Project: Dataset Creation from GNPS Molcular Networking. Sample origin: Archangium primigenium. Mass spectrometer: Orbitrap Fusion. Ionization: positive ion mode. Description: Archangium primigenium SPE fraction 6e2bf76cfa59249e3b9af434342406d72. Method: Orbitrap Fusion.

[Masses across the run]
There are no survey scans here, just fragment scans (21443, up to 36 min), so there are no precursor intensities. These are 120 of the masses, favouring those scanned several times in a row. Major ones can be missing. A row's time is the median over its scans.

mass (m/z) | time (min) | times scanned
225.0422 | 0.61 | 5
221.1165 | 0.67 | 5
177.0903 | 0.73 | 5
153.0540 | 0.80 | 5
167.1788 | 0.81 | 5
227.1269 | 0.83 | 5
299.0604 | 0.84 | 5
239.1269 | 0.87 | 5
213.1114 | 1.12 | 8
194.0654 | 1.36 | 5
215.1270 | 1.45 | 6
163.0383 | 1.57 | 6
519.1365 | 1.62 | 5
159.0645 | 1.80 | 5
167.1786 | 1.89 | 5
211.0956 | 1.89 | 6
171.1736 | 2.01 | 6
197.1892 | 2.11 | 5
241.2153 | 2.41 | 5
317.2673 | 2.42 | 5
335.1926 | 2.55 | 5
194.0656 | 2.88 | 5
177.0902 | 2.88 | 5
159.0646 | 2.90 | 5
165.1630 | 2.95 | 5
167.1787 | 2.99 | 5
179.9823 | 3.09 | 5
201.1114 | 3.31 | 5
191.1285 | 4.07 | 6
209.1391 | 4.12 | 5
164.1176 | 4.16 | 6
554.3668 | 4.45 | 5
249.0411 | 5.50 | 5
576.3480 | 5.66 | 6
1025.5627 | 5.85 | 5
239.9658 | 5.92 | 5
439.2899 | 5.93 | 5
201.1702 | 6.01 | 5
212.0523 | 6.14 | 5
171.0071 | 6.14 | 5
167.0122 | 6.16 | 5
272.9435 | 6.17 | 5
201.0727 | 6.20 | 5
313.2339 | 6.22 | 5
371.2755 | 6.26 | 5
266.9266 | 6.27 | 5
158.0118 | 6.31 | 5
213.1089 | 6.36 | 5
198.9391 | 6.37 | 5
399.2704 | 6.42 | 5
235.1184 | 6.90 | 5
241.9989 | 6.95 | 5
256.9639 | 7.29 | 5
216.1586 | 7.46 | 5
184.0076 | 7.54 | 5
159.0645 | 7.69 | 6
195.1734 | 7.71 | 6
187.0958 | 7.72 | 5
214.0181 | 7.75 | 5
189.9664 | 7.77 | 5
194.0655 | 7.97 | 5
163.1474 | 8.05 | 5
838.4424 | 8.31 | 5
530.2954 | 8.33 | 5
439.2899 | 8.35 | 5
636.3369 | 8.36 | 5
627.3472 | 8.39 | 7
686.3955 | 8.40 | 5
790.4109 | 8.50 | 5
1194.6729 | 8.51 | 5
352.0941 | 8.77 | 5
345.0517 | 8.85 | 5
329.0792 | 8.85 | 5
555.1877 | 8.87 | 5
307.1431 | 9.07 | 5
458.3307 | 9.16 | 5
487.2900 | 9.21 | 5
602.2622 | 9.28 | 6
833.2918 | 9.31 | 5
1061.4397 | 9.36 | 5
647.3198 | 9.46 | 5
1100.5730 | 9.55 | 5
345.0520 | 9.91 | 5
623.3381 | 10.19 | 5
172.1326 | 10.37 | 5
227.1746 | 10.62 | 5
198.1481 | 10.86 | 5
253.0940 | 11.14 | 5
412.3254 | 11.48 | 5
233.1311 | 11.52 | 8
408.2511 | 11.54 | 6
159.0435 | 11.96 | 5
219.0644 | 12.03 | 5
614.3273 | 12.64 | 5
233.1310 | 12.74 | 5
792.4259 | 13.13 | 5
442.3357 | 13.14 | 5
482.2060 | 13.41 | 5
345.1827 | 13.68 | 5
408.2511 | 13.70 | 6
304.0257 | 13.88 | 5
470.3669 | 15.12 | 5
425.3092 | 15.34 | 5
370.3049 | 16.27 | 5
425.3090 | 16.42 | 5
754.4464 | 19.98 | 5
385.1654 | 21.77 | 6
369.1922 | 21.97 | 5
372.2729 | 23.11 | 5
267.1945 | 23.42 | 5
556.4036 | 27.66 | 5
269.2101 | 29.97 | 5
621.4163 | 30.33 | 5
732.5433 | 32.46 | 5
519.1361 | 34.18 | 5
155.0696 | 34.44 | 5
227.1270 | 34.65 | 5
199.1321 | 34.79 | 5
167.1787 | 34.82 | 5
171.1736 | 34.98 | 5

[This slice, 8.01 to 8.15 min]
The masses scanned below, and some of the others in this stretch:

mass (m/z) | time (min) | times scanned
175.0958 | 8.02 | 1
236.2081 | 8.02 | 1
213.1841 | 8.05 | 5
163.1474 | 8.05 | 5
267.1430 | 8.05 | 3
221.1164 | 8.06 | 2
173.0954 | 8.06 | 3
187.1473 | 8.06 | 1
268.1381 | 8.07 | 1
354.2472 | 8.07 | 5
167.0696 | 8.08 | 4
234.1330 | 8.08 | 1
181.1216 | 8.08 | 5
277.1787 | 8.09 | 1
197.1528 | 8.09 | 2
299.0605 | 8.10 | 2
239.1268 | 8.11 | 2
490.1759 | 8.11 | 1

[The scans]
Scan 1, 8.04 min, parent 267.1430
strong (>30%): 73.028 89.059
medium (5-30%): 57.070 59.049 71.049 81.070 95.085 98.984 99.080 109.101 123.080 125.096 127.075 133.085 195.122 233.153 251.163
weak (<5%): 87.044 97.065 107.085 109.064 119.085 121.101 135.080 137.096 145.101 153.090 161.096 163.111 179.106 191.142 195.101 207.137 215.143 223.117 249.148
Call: C11H23O7+; most likely C11H22O7 as [M+H]+. No structure assigned.

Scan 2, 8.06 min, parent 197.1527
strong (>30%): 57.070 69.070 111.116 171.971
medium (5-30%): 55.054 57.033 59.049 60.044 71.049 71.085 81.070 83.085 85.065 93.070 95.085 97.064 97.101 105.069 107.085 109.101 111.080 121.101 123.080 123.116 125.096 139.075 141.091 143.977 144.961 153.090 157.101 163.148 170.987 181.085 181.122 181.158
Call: Ion formula C12H21O2+; adduct and structure open.

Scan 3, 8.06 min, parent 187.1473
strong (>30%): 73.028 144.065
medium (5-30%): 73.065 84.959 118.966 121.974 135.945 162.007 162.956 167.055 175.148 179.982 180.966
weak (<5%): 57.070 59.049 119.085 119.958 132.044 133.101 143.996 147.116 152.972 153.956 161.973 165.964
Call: Ion formula C14H19+; adduct and structure open. This ion alone may not settle the call. Some main peaks are unassigned, so the spectrum may be mixed.

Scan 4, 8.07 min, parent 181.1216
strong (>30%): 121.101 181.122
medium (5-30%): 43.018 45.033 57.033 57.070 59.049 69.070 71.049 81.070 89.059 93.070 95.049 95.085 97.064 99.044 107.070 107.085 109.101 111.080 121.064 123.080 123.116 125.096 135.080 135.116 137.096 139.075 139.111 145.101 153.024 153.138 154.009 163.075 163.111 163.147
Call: Fragments: 163.111 C11H15O+, 135.116 C10H15+, 123.080 C8H11O+, 121.101 C9H13+. Ion formula C11H17O2+; adduct and structure open.

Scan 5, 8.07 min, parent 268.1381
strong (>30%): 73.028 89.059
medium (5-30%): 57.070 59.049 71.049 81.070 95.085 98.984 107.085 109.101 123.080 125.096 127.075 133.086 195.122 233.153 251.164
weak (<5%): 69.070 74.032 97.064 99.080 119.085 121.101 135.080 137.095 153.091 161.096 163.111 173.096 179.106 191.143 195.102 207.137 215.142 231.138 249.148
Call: C10H22NO7+; most likely C10H18O7 as [M+NH4]+. No structure assigned.

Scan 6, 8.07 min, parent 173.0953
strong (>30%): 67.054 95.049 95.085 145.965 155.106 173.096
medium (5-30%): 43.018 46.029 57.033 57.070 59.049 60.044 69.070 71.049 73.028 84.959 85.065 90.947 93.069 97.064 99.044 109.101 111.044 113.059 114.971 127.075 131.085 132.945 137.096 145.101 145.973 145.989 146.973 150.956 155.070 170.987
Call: Precursor loses CO to 145.101, C2H2O to 131.085, C6H6 to 95.049. Tentative composition C12H13O+.

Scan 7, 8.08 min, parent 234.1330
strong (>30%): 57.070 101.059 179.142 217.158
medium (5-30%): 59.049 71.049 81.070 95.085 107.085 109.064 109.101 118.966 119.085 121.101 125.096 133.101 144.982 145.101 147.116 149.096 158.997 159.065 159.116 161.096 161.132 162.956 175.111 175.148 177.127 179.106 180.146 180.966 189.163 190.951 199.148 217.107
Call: Precursor loses NH3 to 217.107. C10H20NO5+; most likely C10H16O5 as [M+NH4]+. No structure assigned. Some main peaks are unassigned, so the spectrum may be mixed.

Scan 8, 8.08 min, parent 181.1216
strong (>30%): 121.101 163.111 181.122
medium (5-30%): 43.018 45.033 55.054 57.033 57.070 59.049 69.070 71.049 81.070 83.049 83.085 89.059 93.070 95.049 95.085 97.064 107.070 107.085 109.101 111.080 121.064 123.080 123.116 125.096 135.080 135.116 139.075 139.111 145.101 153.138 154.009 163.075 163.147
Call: Ion formula C11H17O2+; adduct and structure open.

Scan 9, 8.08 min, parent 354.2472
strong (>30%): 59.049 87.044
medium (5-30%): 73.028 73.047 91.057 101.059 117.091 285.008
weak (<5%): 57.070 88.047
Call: Tentative composition C16H36NO7+.

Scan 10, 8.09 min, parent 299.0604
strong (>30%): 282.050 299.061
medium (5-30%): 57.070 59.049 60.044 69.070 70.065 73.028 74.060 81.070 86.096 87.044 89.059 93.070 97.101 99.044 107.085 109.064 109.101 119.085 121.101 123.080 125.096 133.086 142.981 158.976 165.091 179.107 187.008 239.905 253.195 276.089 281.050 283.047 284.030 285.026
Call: Precursor loses H2O to 281.050. Fragments with one fitting formula: 93.070 C7H9+, 73.028 C3H5O2+, 69.070 C5H9+, 59.049 C3H7O+, 57.070 C4H9+. Formula: undetermined. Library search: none.

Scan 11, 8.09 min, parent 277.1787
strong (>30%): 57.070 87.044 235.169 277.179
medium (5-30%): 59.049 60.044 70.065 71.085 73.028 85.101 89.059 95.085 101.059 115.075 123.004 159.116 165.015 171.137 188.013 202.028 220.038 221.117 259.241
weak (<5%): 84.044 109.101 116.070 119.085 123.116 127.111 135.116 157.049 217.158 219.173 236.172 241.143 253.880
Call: Precursor loses C2H2O to 235.169, C4H8 to 221.117. Fragments with one fitting formula: 87.044 C4H7O2+, 73.028 C3H5O2+, 60.044 C2H6NO+, 59.049 C3H7O+, 57.070 C4H9+. Formula: undetermined. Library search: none.

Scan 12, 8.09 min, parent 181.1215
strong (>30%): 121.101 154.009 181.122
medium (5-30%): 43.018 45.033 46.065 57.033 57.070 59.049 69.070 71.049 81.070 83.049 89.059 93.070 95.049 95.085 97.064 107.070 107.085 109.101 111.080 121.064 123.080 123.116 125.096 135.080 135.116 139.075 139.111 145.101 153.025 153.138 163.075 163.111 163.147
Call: Assigned product ions: 163.111 C11H15O+, 135.116 C10H15+, 123.080 C8H11O+, 121.101 C9H13+. C11H17O2+; most likely C11H16O2 as [M+H]+. No structure assigned.
Ranked candidates for C11H16O2 [M+H]+: Dihydroactinidiolide, CC1(C)CCCC2(C)OC(=O)C=C12, p=0.16; 9-hydroxy-3,7-dimethylnona-3,5,7-trien-2-one, CC(=O)C(C)=CC=CC(C)=CCO, p=0.03; something else, p=0.81

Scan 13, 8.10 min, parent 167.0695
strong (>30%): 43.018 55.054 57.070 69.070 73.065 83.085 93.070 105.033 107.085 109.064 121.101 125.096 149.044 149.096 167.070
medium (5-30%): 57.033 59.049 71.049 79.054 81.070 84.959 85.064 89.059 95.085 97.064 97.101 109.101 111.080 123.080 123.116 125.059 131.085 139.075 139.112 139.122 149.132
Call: C9H11O3+; most likely C9H10O3 as [M+H]+. No structure assigned.

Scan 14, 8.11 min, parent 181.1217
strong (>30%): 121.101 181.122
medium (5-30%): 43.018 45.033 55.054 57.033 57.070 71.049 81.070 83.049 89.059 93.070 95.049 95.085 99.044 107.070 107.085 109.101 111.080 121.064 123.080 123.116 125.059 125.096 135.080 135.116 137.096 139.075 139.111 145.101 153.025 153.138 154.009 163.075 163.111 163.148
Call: Ion formula C11H17O2+; adduct and structure open.

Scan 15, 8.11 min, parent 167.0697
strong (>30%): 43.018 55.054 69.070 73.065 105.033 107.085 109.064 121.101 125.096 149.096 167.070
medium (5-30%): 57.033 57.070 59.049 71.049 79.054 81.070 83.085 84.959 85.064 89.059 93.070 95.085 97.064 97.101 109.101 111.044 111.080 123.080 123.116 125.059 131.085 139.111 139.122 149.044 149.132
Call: Assigned product ions: 109.064 C7H9O+, 69.070 C5H9+, 43.018 C2H3O+. C9H11O3+; most likely C9H10O3 as [M+H]+. No structure assigned.

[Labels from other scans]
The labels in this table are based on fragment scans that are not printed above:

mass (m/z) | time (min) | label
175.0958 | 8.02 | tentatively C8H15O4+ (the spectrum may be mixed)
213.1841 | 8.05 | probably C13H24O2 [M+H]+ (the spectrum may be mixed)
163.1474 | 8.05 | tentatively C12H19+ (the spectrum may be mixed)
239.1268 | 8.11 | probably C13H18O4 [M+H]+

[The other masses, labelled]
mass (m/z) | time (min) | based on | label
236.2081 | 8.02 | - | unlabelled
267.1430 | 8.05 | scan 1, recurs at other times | probably C11H22O7 [M+H]+ (perhaps background, or a peak's tail)
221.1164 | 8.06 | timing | probably [M+H-H2O]+ of the molecule that gives 239.1268 (C13H18O4)
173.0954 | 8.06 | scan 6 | tentatively C12H13O+
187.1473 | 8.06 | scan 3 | probably C14H19+ (the spectrum may be mixed)
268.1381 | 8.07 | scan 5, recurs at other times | probably C10H18O7 [M+NH4]+ (perhaps background, or a peak's tail)
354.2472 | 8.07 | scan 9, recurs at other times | tentatively C16H36NO7+ (perhaps background, or a peak's tail)
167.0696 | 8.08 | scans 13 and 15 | probably C9H10O3 [M+H]+
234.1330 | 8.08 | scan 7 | probably C10H16O5 [M+NH4]+ (the spectrum may be mixed)
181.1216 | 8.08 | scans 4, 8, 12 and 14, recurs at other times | probably C11H16O2 [M+H]+ (perhaps background, or a peak's tail)
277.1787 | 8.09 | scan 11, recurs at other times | unlabelled (perhaps background, or a peak's tail)
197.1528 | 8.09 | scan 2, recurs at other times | C12H21O2+ (perhaps background, or a peak's tail)
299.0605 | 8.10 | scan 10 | unlabelled
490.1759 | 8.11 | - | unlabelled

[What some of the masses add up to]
- At 8.11 min, 2 masses probably come from one molecule, C13H18O4: 239.1268 [M+H]+ and 221.1164 [M+H-H2O]+.